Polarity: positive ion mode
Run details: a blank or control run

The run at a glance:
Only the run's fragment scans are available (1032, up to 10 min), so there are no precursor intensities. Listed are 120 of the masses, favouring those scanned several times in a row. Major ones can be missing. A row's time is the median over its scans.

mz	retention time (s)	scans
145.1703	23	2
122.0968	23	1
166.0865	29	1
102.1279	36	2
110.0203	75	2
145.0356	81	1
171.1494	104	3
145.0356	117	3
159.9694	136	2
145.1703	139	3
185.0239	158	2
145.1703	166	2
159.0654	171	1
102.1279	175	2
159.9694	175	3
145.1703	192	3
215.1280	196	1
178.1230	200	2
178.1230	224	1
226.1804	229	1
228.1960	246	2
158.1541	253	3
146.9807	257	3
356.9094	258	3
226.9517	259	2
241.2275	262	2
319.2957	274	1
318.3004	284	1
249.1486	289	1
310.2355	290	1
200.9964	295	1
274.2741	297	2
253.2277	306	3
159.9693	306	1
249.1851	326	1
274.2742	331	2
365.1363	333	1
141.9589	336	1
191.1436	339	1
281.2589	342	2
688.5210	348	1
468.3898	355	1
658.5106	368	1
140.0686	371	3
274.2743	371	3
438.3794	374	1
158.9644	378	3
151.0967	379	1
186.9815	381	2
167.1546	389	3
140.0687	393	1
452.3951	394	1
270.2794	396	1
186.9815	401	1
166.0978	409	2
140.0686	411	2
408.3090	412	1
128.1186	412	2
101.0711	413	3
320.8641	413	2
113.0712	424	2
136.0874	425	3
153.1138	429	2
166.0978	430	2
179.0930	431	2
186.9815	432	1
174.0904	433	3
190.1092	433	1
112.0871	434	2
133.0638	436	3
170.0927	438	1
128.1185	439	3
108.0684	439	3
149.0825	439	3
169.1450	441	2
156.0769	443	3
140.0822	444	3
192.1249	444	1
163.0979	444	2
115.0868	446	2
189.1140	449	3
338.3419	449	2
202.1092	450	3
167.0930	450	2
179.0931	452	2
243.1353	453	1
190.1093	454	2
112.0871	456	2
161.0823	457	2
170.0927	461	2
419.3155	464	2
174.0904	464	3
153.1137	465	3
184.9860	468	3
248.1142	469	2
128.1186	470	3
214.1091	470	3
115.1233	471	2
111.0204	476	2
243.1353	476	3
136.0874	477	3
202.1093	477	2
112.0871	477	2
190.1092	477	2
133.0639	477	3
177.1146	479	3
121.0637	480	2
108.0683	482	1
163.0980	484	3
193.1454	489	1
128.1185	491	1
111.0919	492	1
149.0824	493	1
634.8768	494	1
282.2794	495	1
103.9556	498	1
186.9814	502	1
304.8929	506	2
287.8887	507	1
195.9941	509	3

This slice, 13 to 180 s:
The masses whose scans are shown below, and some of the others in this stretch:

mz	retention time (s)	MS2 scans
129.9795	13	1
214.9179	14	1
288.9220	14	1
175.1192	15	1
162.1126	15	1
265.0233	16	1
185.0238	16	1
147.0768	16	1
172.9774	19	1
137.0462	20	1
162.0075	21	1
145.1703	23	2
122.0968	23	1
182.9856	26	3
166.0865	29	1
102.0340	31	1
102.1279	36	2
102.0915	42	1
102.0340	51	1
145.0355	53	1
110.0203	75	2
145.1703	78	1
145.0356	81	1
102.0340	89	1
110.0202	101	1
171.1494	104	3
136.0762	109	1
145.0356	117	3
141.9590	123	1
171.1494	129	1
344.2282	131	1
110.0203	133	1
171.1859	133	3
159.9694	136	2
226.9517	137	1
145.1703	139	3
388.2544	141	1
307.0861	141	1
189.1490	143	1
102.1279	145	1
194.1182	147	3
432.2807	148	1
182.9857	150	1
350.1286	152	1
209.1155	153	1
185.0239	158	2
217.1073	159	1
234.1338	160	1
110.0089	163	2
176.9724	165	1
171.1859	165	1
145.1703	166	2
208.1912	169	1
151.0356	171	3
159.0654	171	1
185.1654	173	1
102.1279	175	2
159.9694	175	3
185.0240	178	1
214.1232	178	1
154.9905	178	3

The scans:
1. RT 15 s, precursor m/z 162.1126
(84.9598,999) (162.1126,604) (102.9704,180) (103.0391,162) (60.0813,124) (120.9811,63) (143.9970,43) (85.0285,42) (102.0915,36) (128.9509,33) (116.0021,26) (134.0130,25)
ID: Ion formula C7H16NO3+; adduct and structure open. Much of the strong signal is not assigned to this ion.

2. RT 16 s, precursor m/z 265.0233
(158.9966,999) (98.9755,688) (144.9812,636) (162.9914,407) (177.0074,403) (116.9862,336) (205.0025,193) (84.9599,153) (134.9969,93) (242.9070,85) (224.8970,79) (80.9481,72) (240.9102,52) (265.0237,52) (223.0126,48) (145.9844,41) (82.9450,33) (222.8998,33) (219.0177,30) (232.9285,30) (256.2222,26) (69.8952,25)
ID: Probably not a sample metabolite as such: calcium adduct ion, CaC7H13O8+.

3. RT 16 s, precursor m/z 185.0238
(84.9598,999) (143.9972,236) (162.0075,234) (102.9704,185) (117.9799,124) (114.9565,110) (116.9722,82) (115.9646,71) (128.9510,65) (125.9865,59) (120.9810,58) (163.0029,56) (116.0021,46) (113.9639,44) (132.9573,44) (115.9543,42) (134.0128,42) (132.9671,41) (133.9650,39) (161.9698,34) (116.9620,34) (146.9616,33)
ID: Reads as inorganic or metal-containing ion.

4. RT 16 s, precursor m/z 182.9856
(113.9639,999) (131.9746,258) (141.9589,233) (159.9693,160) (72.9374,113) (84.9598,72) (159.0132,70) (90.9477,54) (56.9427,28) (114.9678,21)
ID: Reads as inorganic or metal-containing ion.

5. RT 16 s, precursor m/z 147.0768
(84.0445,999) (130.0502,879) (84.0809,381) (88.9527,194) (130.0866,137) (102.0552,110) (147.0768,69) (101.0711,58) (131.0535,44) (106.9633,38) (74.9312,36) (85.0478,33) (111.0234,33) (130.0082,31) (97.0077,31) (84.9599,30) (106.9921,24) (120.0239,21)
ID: [M+H]+ of C5H10N2O3, probably Glutamine, NC(=O)CCC(N)C(=O)O. Likely class: Carboxylic acids and derivatives.
Peak formulas, by exact mass: 84.0445 C4H6NO+ (CH5NO2 lost) | 101.0711 C4H9N2O+ (CH2O2 lost) | 102.0552 C4H8NO2+ (CH3NO lost) | 130.0502 C5H8NO3+ (NH3 lost) | 147.0768 precursor
Possible structures for C5H10N2O3 [M+H]+ (probability): Glutamine, NC(=O)CCC(N)C(=O)O: 88% | none of these: 12%

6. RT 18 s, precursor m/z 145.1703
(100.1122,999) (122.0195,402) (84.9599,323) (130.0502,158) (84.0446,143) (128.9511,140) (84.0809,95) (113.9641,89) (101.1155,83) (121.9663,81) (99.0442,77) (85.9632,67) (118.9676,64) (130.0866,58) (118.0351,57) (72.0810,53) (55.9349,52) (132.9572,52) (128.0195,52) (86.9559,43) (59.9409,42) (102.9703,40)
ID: Ion C8H21N2+, likely [M+H]+ of C8H20N2; structure open. Much of the strong signal is not assigned to this ion.

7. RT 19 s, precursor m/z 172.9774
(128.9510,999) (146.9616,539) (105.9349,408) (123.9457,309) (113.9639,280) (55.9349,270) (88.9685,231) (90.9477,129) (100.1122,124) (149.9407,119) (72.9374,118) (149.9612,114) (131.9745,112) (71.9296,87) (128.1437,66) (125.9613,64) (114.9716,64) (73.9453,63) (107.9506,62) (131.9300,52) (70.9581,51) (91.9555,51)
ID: Reads as inorganic or metal-containing ion.

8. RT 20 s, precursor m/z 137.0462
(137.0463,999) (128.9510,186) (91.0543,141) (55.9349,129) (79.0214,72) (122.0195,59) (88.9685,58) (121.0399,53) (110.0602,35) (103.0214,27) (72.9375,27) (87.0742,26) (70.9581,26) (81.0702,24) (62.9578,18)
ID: Ion formula C5H5N4O+; adduct and structure open. A better scan would help confirm this.

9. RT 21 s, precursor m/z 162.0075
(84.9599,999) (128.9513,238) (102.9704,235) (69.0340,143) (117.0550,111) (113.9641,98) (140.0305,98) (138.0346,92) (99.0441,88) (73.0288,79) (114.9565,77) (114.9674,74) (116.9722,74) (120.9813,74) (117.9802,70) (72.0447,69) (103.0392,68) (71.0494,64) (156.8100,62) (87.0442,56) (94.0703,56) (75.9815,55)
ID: Reads as inorganic or metal-containing ion.

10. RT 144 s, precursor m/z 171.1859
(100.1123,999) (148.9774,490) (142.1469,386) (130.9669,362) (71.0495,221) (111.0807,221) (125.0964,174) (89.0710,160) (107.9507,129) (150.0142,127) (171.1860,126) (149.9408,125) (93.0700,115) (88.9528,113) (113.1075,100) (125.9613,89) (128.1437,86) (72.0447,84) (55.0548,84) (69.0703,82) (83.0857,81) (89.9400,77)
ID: Ion C10H23N2+, likely [M+H]+ of C10H22N2; structure open. Much of the strong signal is not assigned to this ion.

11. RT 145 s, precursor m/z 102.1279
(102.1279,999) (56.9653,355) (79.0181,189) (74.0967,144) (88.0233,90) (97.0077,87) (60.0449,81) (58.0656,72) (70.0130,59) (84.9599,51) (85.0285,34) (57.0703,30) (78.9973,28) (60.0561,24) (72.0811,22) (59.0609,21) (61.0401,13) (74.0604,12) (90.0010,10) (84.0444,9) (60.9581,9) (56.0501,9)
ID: Ion C6H16N+, likely [M+H]+ of C6H15N; structure open.

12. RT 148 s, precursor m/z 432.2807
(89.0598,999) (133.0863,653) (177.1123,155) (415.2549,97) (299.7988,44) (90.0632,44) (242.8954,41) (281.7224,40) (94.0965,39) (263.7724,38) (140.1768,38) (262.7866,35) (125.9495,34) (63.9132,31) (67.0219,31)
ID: [M+NH4]+ of C18H38O10, probably Nonaethylene glycol, OCCOCCOCCOCCOCCOCCOCCOCCOCCO.
Peak formulas, by exact mass: 89.0598 C4H9O2+ from *CCOCCO | 133.0863 C6H13O3+ from *CCOCCOCCO | 177.1123 C8H17O4+ from *CCOCCOCCOCCO | 415.2549 C18H39O10+ (NH3 lost)
Possible structures for C18H38O10 [M+NH4]+ (probability): Nonaethylene glycol, OCCOCCOCCOCCOCCOCCOCCOCCOCCO: 86% | none of these: 14%

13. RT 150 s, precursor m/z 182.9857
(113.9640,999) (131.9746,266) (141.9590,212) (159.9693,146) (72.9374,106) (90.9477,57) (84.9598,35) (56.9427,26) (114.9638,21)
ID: Reads as inorganic or metal-containing ion.

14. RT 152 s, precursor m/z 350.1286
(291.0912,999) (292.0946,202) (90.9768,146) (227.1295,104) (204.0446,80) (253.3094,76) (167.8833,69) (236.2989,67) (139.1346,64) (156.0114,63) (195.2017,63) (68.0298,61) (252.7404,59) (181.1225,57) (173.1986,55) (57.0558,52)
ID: Unknown.

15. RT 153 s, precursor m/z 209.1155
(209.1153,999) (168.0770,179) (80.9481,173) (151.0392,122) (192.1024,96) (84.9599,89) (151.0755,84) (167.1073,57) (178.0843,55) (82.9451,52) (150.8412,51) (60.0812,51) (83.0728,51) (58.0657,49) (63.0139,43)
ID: Fragments with one fitting formula: 168.0770 C7H10N3O2+, 167.1073 C10H15O2+, 60.0812 C3H10N+, 58.0657 C3H8N+.

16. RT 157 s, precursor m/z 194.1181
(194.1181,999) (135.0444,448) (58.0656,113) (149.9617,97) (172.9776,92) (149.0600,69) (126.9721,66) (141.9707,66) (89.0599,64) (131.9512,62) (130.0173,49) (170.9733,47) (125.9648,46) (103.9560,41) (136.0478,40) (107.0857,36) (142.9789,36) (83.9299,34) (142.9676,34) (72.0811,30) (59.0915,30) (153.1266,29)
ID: Best ion formula, uncertain: C11H16NO2+.
Peak formulas, by exact mass: 58.0656 C3H8N+ (C8H8O2 lost) | 72.0811 C4H10N+ (C7H6O2 lost) | 107.0857 C8H11+ (C3H5NO2 lost) | 135.0444 C8H7O2+ (C3H9N lost) | 149.0600 C9H9O2+ (C2H7N lost) | 194.1181 precursor
Possible structures for C11H16NO2 [M]+ (probability): (3-carboxyphenyl)methyl-trimethylazanium, C[N+](C)(C)Cc1cccc(C(=O)O)c1: 47% | (4-carboxyphenyl)methyl-trimethylazanium, C[N+](C)(C)Cc1ccc(C(=O)O)cc1: 5% | none of these: 48%

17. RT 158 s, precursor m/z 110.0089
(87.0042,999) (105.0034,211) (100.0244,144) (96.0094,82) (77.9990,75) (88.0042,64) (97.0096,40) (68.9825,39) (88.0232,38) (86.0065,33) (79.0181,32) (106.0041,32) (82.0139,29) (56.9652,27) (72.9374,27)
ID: Probably not a sample metabolite as such: magnesium adduct ion, MgC3H4NO2+.

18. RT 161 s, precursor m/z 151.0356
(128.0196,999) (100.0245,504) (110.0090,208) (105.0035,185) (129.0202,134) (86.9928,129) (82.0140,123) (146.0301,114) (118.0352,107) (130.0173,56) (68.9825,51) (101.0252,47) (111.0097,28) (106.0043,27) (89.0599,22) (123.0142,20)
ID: Probably not a sample metabolite as such: magnesium adduct ion, MgC5H7N2O2+.

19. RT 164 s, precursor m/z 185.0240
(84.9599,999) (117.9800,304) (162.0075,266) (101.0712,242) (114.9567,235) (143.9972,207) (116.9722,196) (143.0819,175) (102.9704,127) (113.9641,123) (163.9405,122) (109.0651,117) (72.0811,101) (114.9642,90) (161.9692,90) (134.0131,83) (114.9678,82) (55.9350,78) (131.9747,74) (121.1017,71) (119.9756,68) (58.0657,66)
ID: Reads as inorganic or metal-containing ion.

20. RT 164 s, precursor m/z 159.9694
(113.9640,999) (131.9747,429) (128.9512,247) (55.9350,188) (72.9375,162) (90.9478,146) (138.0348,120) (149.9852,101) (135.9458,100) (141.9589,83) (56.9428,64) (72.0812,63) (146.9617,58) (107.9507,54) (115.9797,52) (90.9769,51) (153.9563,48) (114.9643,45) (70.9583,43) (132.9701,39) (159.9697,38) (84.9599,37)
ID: Reads as inorganic or metal-containing ion.

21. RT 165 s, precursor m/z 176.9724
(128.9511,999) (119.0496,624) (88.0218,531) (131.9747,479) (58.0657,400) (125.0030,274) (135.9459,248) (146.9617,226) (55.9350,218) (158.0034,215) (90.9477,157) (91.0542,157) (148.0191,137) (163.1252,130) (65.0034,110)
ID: Probably not a sample metabolite as such: iron adduct ion, FeC3H7NO4+.

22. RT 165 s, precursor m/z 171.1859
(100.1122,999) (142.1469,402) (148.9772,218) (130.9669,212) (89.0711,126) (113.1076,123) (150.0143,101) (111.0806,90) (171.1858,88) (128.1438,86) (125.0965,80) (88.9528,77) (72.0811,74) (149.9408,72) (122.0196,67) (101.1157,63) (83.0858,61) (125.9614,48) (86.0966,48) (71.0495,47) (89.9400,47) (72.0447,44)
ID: Ion C10H23N2+, likely [M+H]+ of C10H22N2; structure open.
Peak formulas, by exact mass: 72.0811 C4H10N+ (C6H13N lost) | 83.0858 C6H11+ (C4H12N2 lost) | 86.0966 C5H12N+ (C5H11N lost) | 100.1122 C6H14N+ (C4H9N lost) | 113.1076 C6H13N2+ (C4H10 lost) | 128.1438 C8H18N+ (C2H5N lost) | 171.1858 precursor
Possible structures for C10H22N2 [M+H]+ (probability): N,N,N',N'-tetraethylethene-1,2-diamine, CCN(C=CN(CC)CC)CC: 17% | none of these: 83%

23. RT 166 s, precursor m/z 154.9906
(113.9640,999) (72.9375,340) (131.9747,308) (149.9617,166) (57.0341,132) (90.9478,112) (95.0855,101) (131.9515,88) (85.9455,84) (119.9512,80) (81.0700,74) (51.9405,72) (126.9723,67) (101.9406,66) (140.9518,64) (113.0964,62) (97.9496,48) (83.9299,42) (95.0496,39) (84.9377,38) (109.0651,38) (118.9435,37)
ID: Reads as inorganic or metal-containing ion.

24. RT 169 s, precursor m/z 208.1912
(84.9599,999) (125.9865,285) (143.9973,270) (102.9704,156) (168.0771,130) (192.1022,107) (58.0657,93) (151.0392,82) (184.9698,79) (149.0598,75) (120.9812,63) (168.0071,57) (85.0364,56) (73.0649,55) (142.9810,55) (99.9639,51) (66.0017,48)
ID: Best ion formula, uncertain: C10H26NO3+. A better scan would help confirm this. Much of the strong signal is not assigned to this ion.

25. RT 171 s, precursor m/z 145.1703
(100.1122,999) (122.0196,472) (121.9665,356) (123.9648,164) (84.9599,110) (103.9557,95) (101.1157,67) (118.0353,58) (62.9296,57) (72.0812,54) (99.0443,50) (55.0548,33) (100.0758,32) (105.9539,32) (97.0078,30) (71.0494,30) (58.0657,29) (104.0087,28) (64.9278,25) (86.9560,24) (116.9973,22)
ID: Ion C8H21N2+, likely [M+H]+ of C8H20N2; structure open. Much of the strong signal is not assigned to this ion.

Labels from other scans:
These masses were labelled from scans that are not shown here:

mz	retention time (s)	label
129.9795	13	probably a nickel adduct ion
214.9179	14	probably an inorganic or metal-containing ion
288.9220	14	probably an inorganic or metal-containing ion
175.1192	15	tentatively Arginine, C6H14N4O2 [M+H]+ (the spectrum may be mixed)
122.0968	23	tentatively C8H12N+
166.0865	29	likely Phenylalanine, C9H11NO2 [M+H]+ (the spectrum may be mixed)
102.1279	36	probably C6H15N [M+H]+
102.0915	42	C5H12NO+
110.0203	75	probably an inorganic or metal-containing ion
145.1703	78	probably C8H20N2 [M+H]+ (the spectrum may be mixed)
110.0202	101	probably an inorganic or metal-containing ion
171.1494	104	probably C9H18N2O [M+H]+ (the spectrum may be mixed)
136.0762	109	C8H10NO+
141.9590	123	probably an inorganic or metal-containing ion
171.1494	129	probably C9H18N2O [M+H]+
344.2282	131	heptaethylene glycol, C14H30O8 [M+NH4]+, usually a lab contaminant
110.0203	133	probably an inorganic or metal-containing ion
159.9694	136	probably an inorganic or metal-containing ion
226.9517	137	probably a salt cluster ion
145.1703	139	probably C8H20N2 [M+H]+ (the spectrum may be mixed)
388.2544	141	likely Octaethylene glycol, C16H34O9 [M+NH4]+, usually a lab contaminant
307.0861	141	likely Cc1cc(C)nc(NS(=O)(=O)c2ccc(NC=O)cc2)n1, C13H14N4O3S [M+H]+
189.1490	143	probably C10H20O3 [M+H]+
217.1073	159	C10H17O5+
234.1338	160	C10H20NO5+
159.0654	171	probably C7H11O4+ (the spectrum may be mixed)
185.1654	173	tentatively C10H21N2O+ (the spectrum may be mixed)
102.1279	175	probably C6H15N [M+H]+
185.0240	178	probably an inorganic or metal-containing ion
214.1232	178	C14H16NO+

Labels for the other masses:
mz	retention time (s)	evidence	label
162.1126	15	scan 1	probably C7H16NO3+ (the spectrum may be mixed)
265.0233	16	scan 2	probably a calcium adduct ion
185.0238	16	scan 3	probably an inorganic or metal-containing ion
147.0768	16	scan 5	likely Glutamine, C5H10N2O3 [M+H]+
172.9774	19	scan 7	probably an inorganic or metal-containing ion
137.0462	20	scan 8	probably C5H5N4O+
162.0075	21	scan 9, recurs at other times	probably an inorganic or metal-containing ion (perhaps background, or a peak's tail)
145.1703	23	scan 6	probably C8H20N2 [M+H]+ (the spectrum may be mixed)
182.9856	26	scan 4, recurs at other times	probably an inorganic or metal-containing ion (perhaps background, or a peak's tail)
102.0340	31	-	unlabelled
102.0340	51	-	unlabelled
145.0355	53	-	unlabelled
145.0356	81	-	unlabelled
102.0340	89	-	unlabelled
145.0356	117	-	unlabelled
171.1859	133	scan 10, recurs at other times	probably C10H22N2 [M+H]+ (the spectrum may be mixed) (perhaps background, or a peak's tail)
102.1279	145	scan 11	probably C6H15N [M+H]+
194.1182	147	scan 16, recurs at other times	tentatively C11H16NO2+ (perhaps background, or a peak's tail)
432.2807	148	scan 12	likely Nonaethylene glycol, C18H38O10 [M+NH4]+, usually a lab contaminant
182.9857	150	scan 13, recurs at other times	probably an inorganic or metal-containing ion (perhaps background, or a peak's tail)
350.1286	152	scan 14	unlabelled
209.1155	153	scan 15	unlabelled
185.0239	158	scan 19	probably an inorganic or metal-containing ion
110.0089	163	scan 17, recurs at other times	probably a magnesium adduct ion (perhaps background, or a peak's tail)
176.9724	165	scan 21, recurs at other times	probably an iron adduct ion (perhaps background, or a peak's tail)
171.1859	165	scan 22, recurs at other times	probably C10H22N2 [M+H]+ (perhaps background, or a peak's tail)
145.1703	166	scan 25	probably C8H20N2 [M+H]+ (the spectrum may be mixed)
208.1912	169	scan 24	tentatively C10H26NO3+ (the spectrum may be mixed)
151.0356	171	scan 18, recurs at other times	probably a magnesium adduct ion (perhaps background, or a peak's tail)
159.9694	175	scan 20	probably an inorganic or metal-containing ion
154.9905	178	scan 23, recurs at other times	probably an inorganic or metal-containing ion (perhaps background, or a peak's tail)